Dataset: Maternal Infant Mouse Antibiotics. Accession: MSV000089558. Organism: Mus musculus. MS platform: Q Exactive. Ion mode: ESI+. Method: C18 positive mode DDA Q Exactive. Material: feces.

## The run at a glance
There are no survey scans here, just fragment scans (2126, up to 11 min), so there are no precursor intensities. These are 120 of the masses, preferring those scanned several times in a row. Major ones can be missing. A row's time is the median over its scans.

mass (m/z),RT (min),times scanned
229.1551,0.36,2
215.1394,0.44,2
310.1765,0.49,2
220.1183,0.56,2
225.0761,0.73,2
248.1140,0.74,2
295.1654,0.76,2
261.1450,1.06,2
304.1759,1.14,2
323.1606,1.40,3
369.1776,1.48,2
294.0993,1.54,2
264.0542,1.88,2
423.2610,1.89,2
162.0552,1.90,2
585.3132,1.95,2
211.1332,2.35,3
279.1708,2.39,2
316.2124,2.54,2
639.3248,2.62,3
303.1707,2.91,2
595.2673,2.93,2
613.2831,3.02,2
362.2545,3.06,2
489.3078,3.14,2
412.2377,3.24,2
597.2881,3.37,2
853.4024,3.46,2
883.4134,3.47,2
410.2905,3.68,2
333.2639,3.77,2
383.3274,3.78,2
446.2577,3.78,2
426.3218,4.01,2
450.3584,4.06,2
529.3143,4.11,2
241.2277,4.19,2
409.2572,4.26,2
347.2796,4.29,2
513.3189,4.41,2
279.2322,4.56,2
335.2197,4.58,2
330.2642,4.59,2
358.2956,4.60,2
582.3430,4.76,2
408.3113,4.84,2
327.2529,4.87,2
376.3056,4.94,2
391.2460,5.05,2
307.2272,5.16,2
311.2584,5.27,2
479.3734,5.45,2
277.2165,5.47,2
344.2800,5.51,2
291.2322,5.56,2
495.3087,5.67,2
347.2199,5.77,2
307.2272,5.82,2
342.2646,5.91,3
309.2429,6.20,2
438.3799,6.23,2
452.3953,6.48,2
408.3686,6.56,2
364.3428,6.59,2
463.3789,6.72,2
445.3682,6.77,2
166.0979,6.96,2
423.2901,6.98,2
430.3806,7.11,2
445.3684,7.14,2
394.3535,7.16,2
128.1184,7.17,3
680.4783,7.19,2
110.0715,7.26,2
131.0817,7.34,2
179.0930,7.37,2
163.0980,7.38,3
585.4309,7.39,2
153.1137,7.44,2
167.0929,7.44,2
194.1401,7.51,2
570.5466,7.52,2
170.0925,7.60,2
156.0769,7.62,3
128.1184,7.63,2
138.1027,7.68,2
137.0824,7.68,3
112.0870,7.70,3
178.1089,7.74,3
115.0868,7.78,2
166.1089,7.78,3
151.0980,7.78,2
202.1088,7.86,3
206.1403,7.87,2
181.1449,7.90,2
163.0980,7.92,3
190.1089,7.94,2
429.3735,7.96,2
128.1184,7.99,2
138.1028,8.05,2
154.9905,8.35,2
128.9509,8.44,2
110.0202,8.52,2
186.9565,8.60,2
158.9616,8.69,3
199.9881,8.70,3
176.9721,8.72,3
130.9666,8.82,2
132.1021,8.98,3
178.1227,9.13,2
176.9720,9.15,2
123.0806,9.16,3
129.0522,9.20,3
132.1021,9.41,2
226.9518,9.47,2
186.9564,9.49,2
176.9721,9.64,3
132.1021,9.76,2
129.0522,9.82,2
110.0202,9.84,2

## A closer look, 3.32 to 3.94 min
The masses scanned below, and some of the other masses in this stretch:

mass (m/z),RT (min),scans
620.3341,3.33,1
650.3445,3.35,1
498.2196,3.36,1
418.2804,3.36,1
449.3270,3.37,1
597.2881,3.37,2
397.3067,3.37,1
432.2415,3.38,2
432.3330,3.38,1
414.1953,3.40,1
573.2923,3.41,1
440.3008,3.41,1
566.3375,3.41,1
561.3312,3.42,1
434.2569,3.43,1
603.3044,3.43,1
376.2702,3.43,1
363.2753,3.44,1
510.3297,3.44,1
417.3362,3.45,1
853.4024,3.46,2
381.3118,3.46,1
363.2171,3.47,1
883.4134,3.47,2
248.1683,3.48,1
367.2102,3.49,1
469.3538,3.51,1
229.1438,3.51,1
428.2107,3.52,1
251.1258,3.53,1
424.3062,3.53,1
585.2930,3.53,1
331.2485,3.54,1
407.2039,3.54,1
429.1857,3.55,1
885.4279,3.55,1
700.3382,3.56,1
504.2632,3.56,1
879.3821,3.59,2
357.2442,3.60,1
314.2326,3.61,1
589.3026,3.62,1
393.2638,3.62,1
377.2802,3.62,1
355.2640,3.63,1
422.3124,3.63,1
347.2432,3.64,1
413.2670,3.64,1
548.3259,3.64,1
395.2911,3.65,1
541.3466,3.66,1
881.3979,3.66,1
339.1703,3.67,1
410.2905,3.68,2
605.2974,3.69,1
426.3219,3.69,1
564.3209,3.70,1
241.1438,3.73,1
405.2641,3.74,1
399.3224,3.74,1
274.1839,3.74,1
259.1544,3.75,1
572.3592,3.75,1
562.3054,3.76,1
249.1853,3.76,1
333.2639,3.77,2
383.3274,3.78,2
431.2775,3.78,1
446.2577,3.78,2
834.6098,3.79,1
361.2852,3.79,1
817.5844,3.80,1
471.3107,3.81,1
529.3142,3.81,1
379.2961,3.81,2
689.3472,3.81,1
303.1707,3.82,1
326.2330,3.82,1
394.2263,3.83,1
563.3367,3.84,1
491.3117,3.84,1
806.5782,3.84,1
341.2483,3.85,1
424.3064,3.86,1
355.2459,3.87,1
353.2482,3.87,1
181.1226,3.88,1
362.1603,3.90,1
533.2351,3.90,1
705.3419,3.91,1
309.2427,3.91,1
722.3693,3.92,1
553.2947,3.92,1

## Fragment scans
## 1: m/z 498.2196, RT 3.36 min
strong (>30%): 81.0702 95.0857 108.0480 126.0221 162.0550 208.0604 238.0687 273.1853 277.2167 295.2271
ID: Formula candidates: C21H40NO8S2+, score 0.82. Under C21H40NO8S2+: fragment formulas: 295.2271 C18H31O3+, 277.2167 C18H29O2+, 273.1853 C18H25O2+, 238.0687 C15H12NS+, 208.0604 C10H10NO4+, 162.0550 C9H8NO2+, 95.0857 C7H11+, 81.0702 C6H9+.

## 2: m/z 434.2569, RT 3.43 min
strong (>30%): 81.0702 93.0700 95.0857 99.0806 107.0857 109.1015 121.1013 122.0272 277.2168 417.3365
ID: Best ion formula, uncertain: C21H40NO6S+. Estimated probability 0.69.
Peaks: 277.2168: C18H29O2+; 122.0272: C3H8NO2S+; 109.1015: C8H13+; 107.0857: C8H11+; 99.0806: C6H11O+; 95.0857: C7H11+; 93.0700: C7H9+; 81.0702: C6H9+

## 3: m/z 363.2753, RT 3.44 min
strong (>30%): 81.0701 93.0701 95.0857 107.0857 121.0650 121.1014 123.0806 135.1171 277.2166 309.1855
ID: Likely formula C19H38O6 ([M+H]+, ion C19H39O6+). Estimated probability 0.94. Likely class: Fatty Acyls.
Peaks: 277.2166: C18H29O2+; 135.1171: C10H15+; 123.0806: C8H11O+; 121.0650: C8H9O+; 107.0857: C8H11+; 95.0857: C7H11+; 93.0701: C7H9+; 81.0701: C6H9+

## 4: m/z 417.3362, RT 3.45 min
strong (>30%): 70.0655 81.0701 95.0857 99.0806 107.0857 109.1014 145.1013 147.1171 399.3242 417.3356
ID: By mass alone: 147.1171 C11H15+, 145.1013 C11H13+, 109.1014 C8H13+, 107.0857 C8H11+, 99.0806 C6H11O+, 95.0857 C7H11+, 81.0701 C6H9+, 70.0655 C4H8N+. Commonly read as 70.0655 (proline immonium), though other structures fit.

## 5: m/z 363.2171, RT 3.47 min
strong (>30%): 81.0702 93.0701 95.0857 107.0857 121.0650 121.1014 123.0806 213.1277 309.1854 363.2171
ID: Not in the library, but it fragments like Muronic acid (C=C1C(=O)OC(CCCCCCCCCCCCCC(C)=O)C1C(=O)O) offset by -4.0313 = -H4. Formula C21H30O5, [M+H]+. The link is tentative.
Peaks: 363.2171: precursor; 309.1854: C21H25O2+ (loss of 3 H2O); 123.0806: C8H11O+; 121.0650: C8H9O+; 107.0857: C8H11+; 95.0857: C7H11+; 93.0701: C7H9+; 81.0702: C6H9+

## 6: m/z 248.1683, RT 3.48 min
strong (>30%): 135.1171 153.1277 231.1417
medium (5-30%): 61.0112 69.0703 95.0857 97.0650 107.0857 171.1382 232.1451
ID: Ion formula C12H26NO2S+; adduct and structure open. Estimated probability 0.98.
Peaks: 231.1417: C12H23O2S+ (loss of NH3); 171.1382: C10H19O2+ (loss of C2H7NS); 153.1277: C10H17O+; 135.1171: C10H15+; 107.0857: C8H11+; 97.0650: C6H9O+; 95.0857: C7H11+; 69.0703: C5H9+ (loss of C7H17NO2S); 61.0112: C2H5S+ (loss of C10H21NO2)

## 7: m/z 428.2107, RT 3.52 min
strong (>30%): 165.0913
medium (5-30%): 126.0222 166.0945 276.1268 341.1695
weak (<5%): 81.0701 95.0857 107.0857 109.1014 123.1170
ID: Ion formula C21H34NO6S+; adduct and structure open. Estimated probability 1.00. Likely class: Benzopyrans.
Peaks: 276.1268: C12H22NO4S+ (loss of C9H12O2); 165.0913: C10H13O2+; 126.0222: C2H8NO3S+; 123.1170: C9H15+; 95.0857: C7H11+; 81.0701: C6H9+

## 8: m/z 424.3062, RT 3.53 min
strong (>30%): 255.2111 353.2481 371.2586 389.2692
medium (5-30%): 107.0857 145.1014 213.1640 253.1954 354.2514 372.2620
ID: Ion formula C24H42NO5+; adduct and structure open. Estimated probability 1.00.
Peaks: 389.2692: C24H37O4+ (loss of H2O + NH3); 371.2586: C24H35O3+ (loss of 2 H2O + NH3); 353.2481: C24H33O2+; 213.1640: C16H21+; 145.1014: C11H13+; 107.0857: C8H11+

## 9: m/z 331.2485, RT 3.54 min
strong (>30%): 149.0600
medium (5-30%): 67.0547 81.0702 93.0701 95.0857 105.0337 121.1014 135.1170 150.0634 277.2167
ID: Likely formula C18H34O5 ([M+H]+, ion C18H35O5+). Estimated probability 0.98.
Peaks: 277.2167: C18H29O2+ (loss of 3 H2O); 149.0600: C9H9O2+; 135.1170: C10H15+; 105.0337: C7H5O+; 95.0857: C7H11+; 93.0701: C7H9+; 81.0702: C6H9+; 67.0547: C5H7+

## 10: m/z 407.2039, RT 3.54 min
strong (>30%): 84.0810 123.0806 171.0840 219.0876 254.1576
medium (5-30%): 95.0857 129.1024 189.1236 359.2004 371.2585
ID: Likely formula C18H34N2O4S2 ([M+H]+, ion C18H35N2O4S2+). Estimated probability 0.91. Likely class: Carboxylic acids and derivatives.
Peaks: 359.2004: C17H31N2O4S+ (loss of CH4S); 254.1576: C14H24NOS+ (loss of C4H11NO3S); 219.0876: C10H19OS2+ (loss of C8H16N2O3); 189.1236: C8H17N2O3+; 171.0840: C9H15OS+; 129.1024: C6H13N2O+; 123.0806: C8H11O+; 95.0857: C7H11+; 84.0810: C5H10N+
Chance of each structure for C18H34N2O4S2 [M+H]+: CSCCC(CCCCC(=O)NCCCCC(NC(C)=O)C(=O)O)SC (in silico), p=12%; something else, p=88%

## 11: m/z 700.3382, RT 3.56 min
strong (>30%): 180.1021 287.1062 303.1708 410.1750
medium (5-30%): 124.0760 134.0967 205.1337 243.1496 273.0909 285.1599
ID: Likely formula C35H49N5O8S ([M+H]+, ion C35H50N5O8S+). Estimated probability 0.92. Likely class: Tetrapyrroles and derivatives.
Peaks: 410.1750: C19H28N3O5S+; 303.1708: C17H23N2O3+; 243.1496: C15H19N2O+; 205.1337: C12H17N2O+; 180.1021: C10H14NO2+; 134.0967: C9H12N+; 124.0760: C7H10NO+
Chance of each structure for C35H49N5O8S [M+H]+: CCC1=C(C)C(Cc2[nH]c(Cc3[nH]c(CC4NC(=O)C(C)=C4CC)c(C)c3CCC(=O)O)c(CCC(=O)NCCS(=O)(=O)O)c2C)NC1=O (in silico), p=6%; CCC1=C(C)C(Cc2[nH]c(Cc3[nH]c(CC4NC(=O)C(C)=C4CC)c(C)c3CCC(=O)NCCS(=O)(=O)O)c(CCC(=O)O)c2C)NC1=O (in silico), p=5%; something else, p=89%

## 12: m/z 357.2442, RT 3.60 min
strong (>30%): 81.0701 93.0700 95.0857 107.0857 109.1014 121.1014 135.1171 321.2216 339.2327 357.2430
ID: Best ion formula, uncertain: C20H34FO4+. Estimated probability 0.71.
Peaks: 357.2430: precursor; 339.2327: C20H32FO3+ (loss of H2O); 135.1171: C10H15+; 109.1014: C8H13+; 107.0857: C8H11+; 95.0857: C7H11+; 93.0700: C7H9+; 81.0701: C6H9+

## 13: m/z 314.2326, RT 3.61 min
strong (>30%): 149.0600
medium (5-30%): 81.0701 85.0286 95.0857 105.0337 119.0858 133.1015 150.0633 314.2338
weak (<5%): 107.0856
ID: Best ion formula, uncertain: C17H32NO4+. Estimated probability 0.59.
Peaks: 314.2338: precursor; 149.0600: C9H9O2+; 133.1015: C10H13+; 119.0858: C9H11+; 107.0856: C8H11+; 105.0337: C7H5O+; 95.0857: C7H11+; 85.0286: C4H5O2+; 81.0701: C6H9+

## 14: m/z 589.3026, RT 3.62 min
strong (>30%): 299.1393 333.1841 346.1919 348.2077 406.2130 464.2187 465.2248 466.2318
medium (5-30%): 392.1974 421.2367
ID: Likely formula C33H40N4O6 ([M+H]+, ion C33H41N4O6+). Estimated probability 0.83. Likely class: Tetrapyrroles and derivatives.
Peaks: 464.2187: C26H30N3O5+ (loss of C7H11NO); 421.2367: C25H31N3O3+•; 406.2130: C24H28N3O3+ (loss of C9H13NO3); 392.1974: C23H26N3O3+ (loss of C10H15NO3); 348.2077: C22H26N3O+; 346.1919: C22H24N3O+; 333.1841: C21H23N3O+•; 299.1393: C17H19N2O3+
Chance of each structure for C33H40N4O6 [M+H]+: CC=C1C(=CC2=NC(=Cc3[nH]c(CC4NC(=O)C(CC)=C4C)c(C)c3CCC(=O)O)C(CCC(=O)O)=C2C)NC(=O)C1C (in silico), p=13%; something else, p=87%

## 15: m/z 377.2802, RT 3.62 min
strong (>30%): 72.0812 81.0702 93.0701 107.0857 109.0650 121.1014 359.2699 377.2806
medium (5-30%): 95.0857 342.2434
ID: Best ion formula, uncertain: C22H37N2O3+. Estimated probability 0.80.
Peaks: 377.2806: precursor; 359.2699: C22H35N2O2+ (loss of H2O); 342.2434: C22H32NO2+ (loss of H2O + NH3); 109.0650: C7H9O+; 107.0857: C8H11+; 95.0857: C7H11+; 93.0701: C7H9+; 81.0702: C6H9+; 72.0812: C4H10N+

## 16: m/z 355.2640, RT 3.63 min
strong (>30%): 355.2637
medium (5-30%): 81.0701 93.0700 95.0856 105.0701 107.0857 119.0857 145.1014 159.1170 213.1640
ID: Ion formula C24H35O2+; adduct and structure open. Estimated probability 1.00. Likely class: Steroids and steroid derivatives. Possibly formed in the source.
Peaks: 355.2637: precursor; 213.1640: C16H21+ (loss of C8H14O2); 159.1170: C12H15+ (loss of C12H20O2); 145.1014: C11H13+; 119.0857: C9H11+; 107.0857: C8H11+; 105.0701: C8H9+; 95.0856: C7H11+; 93.0700: C7H9+; 81.0701: C6H9+

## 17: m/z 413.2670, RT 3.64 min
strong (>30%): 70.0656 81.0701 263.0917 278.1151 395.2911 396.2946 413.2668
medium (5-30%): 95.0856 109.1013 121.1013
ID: By mass alone: 109.1013 C8H13+, 95.0856 C7H11+, 81.0701 C6H9+, 70.0656 C4H8N+. Commonly read as 70.0656 (proline immonium), though other structures fit.

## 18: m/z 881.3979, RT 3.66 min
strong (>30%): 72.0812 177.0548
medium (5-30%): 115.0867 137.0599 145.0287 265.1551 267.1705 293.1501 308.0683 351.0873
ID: By mass alone: 137.0599 C8H9O2+, 115.0867 C5H11N2O+, 72.0812 C4H10N+.

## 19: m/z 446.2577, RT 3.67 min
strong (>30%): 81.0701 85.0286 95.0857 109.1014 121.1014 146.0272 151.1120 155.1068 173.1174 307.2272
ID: Best ion formula, uncertain: C22H40NO6S+. Estimated probability 0.88.
Peaks: 307.2272: C19H31O3+ (loss of C3H9NO3S); 173.1174: C9H17O3+; 155.1068: C9H15O2+; 151.1120: C10H15O+; 146.0272: C5H8NO2S+; 109.1014: C8H13+; 95.0857: C7H11+; 85.0286: C4H5O2+; 81.0701: C6H9+

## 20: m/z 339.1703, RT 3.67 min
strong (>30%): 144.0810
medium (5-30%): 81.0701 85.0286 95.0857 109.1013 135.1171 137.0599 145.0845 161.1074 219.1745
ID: Likely formula C20H22N2O3 ([M+H]+, ion C20H23N2O3+). Estimated probability 0.91.
Peaks: 161.1074: C10H13N2+ (loss of C10H10O3); 144.0810: C10H10N+ (loss of C10H13NO3); 137.0599: C8H9O2+; 135.1171: C10H15+; 109.1013: C8H13+; 95.0857: C7H11+; 85.0286: C4H5O2+; 81.0701: C6H9+
Chance of each structure for C20H22N2O3 [M+H]+: COc1cc(CCC(=O)NCCc2c[nH]c3ccccc23)ccc1O (in silico), p=22%; something else, p=78%

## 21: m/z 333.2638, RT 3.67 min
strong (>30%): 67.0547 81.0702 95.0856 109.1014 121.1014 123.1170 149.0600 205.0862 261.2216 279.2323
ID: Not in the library, but it fragments like 13,14-dihydro Prostaglandin F1-alpha (CCCCCC(O)CCC1C(O)CC(O)C1CCCCCCC(=O)O) offset by -26.0157 = -C2H2. That gives C18H36O5 ([M+H]+). Treat the relationship as a lead only.
Peaks: 279.2323: C18H31O2+ (loss of 3 H2O); 261.2216: C18H29O+; 123.1170: C9H15+; 109.1014: C8H13+; 95.0856: C7H11+; 81.0702: C6H9+; 67.0547: C5H7+

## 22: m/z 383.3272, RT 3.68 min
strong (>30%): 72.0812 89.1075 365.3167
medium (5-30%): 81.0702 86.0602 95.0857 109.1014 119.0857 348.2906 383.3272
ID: A weak lead: FA 18:2;O2 amide of putrescine, C22H42N2O3, [M+H]+. Estimated probability 0.64.
Peaks: 383.3272: precursor; 365.3167: C22H41N2O2+ (loss of H2O); 348.2906: C22H38NO2+ (loss of H2O + NH3); 119.0857: C9H11+; 109.1014: C8H13+; 95.0857: C7H11+; 89.1075: C4H13N2+; 86.0602: C4H8NO+; 81.0702: C6H9+; 72.0812: C4H10N+

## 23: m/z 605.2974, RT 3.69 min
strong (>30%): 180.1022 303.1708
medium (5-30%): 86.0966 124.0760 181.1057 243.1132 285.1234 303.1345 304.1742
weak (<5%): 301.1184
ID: Likely formula C33H40N4O7 ([M+H]+, ion C33H41N4O7+). Estimated probability 0.86.
Peaks: 303.1708: C17H23N2O3+; 303.1345: C16H19N2O4+; 301.1184: C16H17N2O4+; 285.1234: C16H17N2O3+; 243.1132: C14H15N2O2+; 180.1022: C10H14NO2+; 124.0760: C7H10NO+; 86.0966: C5H12N+

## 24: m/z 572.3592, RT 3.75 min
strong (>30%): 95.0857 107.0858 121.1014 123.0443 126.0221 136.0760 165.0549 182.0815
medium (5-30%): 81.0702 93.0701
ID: Likely formula C33H49NO7 ([M+H]+, ion C33H50NO7+). Estimated probability 0.76.
Peaks: 182.0815: C9H12NO3+; 165.0549: C9H9O3+; 136.0760: C8H10NO+; 123.0443: C7H7O2+; 107.0858: C8H11+; 95.0857: C7H11+; 93.0701: C7H9+; 81.0702: C6H9+
Chance of each structure for C33H49NO7 [M+H]+: CC(CC(O)C(=O)NC(Cc1ccc(O)cc1)C(=O)O)C1CCC2C3C(O)CC4CC(O)CCC4(C)C3CCC12C (in silico), p=12%; something else, p=88%

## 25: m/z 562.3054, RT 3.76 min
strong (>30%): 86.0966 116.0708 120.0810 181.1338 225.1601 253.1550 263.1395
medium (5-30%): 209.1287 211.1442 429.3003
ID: Best ion formula, uncertain: C27H48NO9S+. A better scan would help confirm this. Much of the strong signal is not assigned to this ion.

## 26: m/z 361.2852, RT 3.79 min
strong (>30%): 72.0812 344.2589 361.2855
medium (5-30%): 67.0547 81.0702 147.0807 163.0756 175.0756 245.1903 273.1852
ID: Ion formula C22H37N2O2+; adduct and structure open. Estimated probability 0.99.
Peaks: 361.2855: precursor; 344.2589: C22H34NO2+ (loss of NH3); 273.1852: C18H25O2+ (loss of C4H12N2); 245.1903: C17H25O+ (loss of C5H12N2O); 175.0756: C11H11O2+ (loss of C11H26N2); 163.0756: C10H11O2+ (loss of C12H26N2); 147.0807: C10H11O+; 81.0702: C6H9+; 72.0812: C4H10N+; 67.0547: C5H7+

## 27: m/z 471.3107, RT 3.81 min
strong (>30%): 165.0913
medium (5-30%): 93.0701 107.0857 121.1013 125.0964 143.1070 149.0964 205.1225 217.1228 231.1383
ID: Ion formula C29H43O5+; adduct and structure open. Estimated probability 0.99.
Peaks: 231.1383: C15H19O2+; 217.1228: C14H17O2+; 205.1225: C13H17O2+; 165.0913: C10H13O2+; 149.0964: C10H13O+; 143.1070: C8H15O2+; 125.0964: C8H13O+; 107.0857: C8H11+; 93.0701: C7H9+

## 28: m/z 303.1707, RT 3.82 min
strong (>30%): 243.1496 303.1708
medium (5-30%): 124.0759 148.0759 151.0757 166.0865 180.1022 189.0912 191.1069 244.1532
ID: Ion formula C17H23N2O3+; adduct and structure open. Estimated probability 0.99. Likely class: Tetrapyrroles and derivatives.
Peaks: 303.1708: precursor; 243.1496: C15H19N2O+ (loss of C2H4O2); 191.1069: C12H15O2+ (loss of C5H8N2O); 189.0912: C12H13O2+ (loss of C5H10N2O); 180.1022: C10H14NO2+ (loss of C7H9NO); 166.0865: C9H12NO2+ (loss of C8H11NO); 151.0757: C9H11O2+ (loss of C8H12N2O); 148.0759: C9H10NO+ (loss of C8H13NO2); 124.0759: C7H10NO+ (loss of C10H13NO2)

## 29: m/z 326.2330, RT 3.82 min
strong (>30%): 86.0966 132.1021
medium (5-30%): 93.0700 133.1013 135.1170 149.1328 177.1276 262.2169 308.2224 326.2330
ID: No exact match. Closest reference: JA-L-Ile, CCC=CCC1C(=O)CCC1CC(=O)NC(C(=O)O)C(C)CC ([M+H]+ 324.2169), shifted by +2.0157 (+H2). Ion C18H32NO4+, neutral C18H31NO4. The link is tentative.
Peaks: 326.2330: precursor; 308.2224: C18H30NO3+ (loss of H2O); 262.2169: C17H28NO+ (loss of CH2O2 + H2O); 177.1276: C12H17O+ (loss of C6H15NO3); 149.1328: C11H17+ (loss of C7H15NO4); 135.1170: C10H15+ (loss of C8H17NO4); 133.1013: C10H13+ (loss of C8H19NO4); 132.1021: C6H14NO2+ (loss of C12H18O2); 93.0700: C7H9+; 86.0966: C5H12N+

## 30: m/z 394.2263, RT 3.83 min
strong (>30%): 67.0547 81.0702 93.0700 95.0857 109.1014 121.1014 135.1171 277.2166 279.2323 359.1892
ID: Ion formula C18H36NO6S+; adduct and structure open. Estimated probability 0.97.
Peaks: 359.1892: C18H31O5S+ (loss of H2O + NH3); 135.1171: C10H15+; 109.1014: C8H13+; 95.0857: C7H11+; 93.0700: C7H9+; 81.0702: C6H9+; 67.0547: C5H7+

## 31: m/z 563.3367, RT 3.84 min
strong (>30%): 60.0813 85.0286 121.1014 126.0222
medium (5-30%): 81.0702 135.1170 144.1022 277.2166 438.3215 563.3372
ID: Likely formula C27H50N2O8S ([M+H]+, ion C27H51N2O8S+). Estimated probability 0.95.
Peaks: 563.3372: precursor; 438.3215: C25H44NO5+ (loss of C2H7NO3S); 277.2166: C18H29O2+; 144.1022: C7H14NO2+; 135.1170: C10H15+; 126.0222: C2H8NO3S+; 85.0286: C4H5O2+; 81.0702: C6H9+; 60.0813: C3H10N+
Chance of each structure for C27H50N2O8S [M+H]+: C[N+](C)(C)CC(CC(=O)[O-])OC(=O)CCCCCCCC=CCCCCCCCC(=O)NCCS(=O)(=O)O (in silico), p=19%; something else, p=81%

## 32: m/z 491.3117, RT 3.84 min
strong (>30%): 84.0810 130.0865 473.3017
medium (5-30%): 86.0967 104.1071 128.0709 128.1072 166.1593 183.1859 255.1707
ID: Best ion formula, uncertain: C27H43N2O6+. Estimated probability 0.77.
Peaks: 473.3017: C27H41N2O5+ (loss of H2O); 255.1707: C13H23N2O3+; 183.1859: C11H23N2+; 166.1593: C11H20N+; 130.0865: C6H12NO2+; 128.1072: C7H14NO+; 128.0709: C6H10NO2+; 104.1071: C5H14NO+; 86.0967: C5H12N+; 84.0810: C5H10N+

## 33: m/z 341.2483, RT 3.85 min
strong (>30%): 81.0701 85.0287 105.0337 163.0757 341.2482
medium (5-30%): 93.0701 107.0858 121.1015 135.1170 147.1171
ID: Ion formula C23H33O2+; adduct and structure open. Estimated probability 1.00.
Peaks: 341.2482: precursor; 163.0757: C10H11O2+ (loss of C13H22); 147.1171: C11H15+ (loss of C12H18O2); 135.1170: C10H15+; 107.0858: C8H11+; 105.0337: C7H5O+; 93.0701: C7H9+; 85.0287: C4H5O2+; 81.0701: C6H9+
Chance of each structure for C23H36O4 [M+H-2H2O]+: Nor-3k, 7a-COOH, CC(CC(=O)O)C1CCC2C3C(O)CC4CC(=O)CCC4(C)C3CCC12C, p=29%; CC(CC(=O)O)C1CCC2C3C=CC4CC(O)CCC4(C)C3CC(O)C12C, p=5%; something else, p=66%

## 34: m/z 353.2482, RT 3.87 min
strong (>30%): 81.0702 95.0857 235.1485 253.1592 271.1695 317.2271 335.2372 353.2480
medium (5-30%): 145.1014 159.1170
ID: Ion formula C24H33O2+; adduct and structure open. Estimated probability 0.99. Likely class: Steroids and steroid derivatives.
Peaks: 353.2480: precursor; 335.2372: C24H31O+ (loss of H2O); 317.2271: C24H29+ (loss of 2 H2O); 271.1695: C18H23O2+ (loss of C6H10); 253.1592: C18H21O+ (loss of C6H12O); 235.1485: C18H19+ (loss of C6H14O2); 159.1170: C12H15+ (loss of C12H18O2); 145.1014: C11H13+; 95.0857: C7H11+; 81.0702: C6H9+

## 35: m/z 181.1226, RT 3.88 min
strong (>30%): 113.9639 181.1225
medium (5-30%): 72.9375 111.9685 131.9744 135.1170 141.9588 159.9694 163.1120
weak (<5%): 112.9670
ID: Best ion formula, uncertain: C11H17O2+. Possibly formed in the source. Much of the strong signal is not assigned to this ion.

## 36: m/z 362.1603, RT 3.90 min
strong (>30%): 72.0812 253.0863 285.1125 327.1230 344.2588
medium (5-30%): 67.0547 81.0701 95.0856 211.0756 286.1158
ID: Ion formula C19H24NO6+; adduct and structure open. Estimated probability 0.92.
Peaks: 327.1230: C19H19O5+ (loss of H2O + NH3); 285.1125: C17H17O4+ (loss of C2H7NO2); 253.0863: C16H13O3+; 211.0756: C14H11O2+ (loss of C5H13NO4); 95.0856: C7H11+; 81.0701: C6H9+; 67.0547: C5H7+

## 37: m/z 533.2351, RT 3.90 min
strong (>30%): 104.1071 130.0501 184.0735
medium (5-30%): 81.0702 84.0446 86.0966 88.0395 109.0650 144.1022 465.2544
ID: Formula candidates: C23H37N2O12+, score 0.83. Under C23H37N2O12+: fragment formulas: 144.1022 C7H14NO2+, 130.0501 C5H8NO3+, 109.0650 C7H9O+, 104.1071 C5H14NO+, 88.0395 C3H6NO2+, 86.0966 C5H12N+, 84.0446 C4H6NO+, 81.0702 C6H9+.

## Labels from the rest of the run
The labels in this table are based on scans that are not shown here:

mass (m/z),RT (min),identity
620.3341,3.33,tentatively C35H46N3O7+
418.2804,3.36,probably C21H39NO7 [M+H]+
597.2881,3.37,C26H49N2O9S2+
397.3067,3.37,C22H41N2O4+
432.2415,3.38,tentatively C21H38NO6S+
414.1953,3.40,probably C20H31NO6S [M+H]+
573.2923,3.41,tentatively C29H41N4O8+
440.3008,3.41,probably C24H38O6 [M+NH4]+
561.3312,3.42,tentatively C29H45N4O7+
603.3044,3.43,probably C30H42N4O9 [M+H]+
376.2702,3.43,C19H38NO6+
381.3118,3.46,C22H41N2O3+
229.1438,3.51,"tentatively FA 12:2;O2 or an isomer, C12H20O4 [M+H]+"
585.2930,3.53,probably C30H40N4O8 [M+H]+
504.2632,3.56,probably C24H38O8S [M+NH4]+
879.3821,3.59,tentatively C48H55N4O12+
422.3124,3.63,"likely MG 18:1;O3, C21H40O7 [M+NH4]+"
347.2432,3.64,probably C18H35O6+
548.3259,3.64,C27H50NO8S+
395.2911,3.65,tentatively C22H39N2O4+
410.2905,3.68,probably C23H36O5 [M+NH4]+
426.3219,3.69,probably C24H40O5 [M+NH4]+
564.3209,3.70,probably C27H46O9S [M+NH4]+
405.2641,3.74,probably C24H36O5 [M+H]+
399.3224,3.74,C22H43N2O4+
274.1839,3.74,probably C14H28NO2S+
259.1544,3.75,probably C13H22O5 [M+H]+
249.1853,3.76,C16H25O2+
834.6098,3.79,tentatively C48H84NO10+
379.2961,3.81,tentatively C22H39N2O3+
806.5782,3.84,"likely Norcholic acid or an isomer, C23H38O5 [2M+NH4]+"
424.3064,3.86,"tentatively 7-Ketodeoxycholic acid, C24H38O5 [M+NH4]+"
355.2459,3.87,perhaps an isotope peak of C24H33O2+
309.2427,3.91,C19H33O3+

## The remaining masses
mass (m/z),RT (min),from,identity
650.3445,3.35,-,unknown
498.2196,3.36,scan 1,unknown
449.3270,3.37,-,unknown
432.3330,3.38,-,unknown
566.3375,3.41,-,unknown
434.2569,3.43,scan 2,tentatively C21H40NO6S+
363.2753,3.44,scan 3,probably C19H38O6 [M+H]+
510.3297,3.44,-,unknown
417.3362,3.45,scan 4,unknown
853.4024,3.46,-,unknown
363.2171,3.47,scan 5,probably C21H30O5 [M+H]+
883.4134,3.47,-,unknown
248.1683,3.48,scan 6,C12H26NO2S+
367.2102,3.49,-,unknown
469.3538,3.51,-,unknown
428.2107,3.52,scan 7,C21H34NO6S+
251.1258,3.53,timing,probably [M+Na]+ of the molecule that gives 229.1438 (tentatively FA 12:2;O2 or an isomer)
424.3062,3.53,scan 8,C24H42NO5+
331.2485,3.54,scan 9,probably C18H34O5 [M+H]+
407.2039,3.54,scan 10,probably C18H34N2O4S2 [M+H]+
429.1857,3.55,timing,probably [M+Na]+ of the molecule that gives 407.2039 (C18H34N2O4S2)
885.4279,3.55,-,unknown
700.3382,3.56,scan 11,probably C35H49N5O8S [M+H]+
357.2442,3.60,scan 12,tentatively C20H34FO4+
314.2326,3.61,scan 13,tentatively C17H32NO4+
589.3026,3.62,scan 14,probably C33H40N4O6 [M+H]+
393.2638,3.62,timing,probably [M+H]+ of the molecule that gives 410.2905 (C23H36O5)
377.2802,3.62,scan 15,tentatively C22H37N2O3+
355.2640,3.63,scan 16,C24H35O2+
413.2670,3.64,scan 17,unknown
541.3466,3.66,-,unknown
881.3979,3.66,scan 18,unknown
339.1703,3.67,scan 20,probably C20H22N2O3 [M+H]+
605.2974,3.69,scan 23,probably C33H40N4O7 [M+H]+
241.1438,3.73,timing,probably [M+H-H2O]+ of the molecule that gives 259.1544 (C13H22O5)
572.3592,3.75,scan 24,probably C33H49NO7 [M+H]+
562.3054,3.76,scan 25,tentatively C27H48NO9S+ (the spectrum may be mixed)
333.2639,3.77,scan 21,probably C18H36O5 [M+H]+
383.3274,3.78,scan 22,"tentatively FA 18:2;O2 amide of putrescine, C22H42N2O3 [M+H]+"
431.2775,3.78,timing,probably [M+Na]+ of the molecule that gives 426.3219 (C24H40O5)
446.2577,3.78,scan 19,tentatively C22H40NO6S+
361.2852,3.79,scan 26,C22H37N2O2+
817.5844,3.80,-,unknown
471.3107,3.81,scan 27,C29H43O5+
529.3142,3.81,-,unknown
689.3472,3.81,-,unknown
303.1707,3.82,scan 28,C17H23N2O3+
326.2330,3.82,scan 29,probably C18H31NO4 [M+H]+
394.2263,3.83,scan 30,C18H36NO6S+
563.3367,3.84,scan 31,probably C27H50N2O8S [M+H]+
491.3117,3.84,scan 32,tentatively C27H43N2O6+
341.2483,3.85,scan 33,C23H33O2+
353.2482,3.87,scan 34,C24H33O2+
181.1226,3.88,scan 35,tentatively C11H17O2+ (the spectrum may be mixed)
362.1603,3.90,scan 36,C19H24NO6+
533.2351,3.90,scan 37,unknown
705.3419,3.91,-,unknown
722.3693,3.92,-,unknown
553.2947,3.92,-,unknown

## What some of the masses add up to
- At 3.51 min, 2 masses probably come from one molecule, tentatively FA 12:2;O2 or an isomer (C12H20O4): 229.1438 [M+H]+ and 251.1258 [M+Na]+.
- At 3.54 min, 2 masses probably come from one molecule, C18H34N2O4S2: 407.2039 [M+H]+ and 429.1857 [M+Na]+.
- At 3.68 min, 2 masses probably come from one molecule, C23H36O5: 410.2905 [M+NH4]+ and 393.2638 [M+H]+.
- At 3.69 min, 2 masses probably come from one molecule, C24H40O5: 426.3219 [M+NH4]+ and 431.2775 [M+Na]+.
- At 3.75 min, 2 masses probably come from one molecule, C13H22O5: 259.1544 [M+H]+ and 241.1438 [M+H-H2O]+.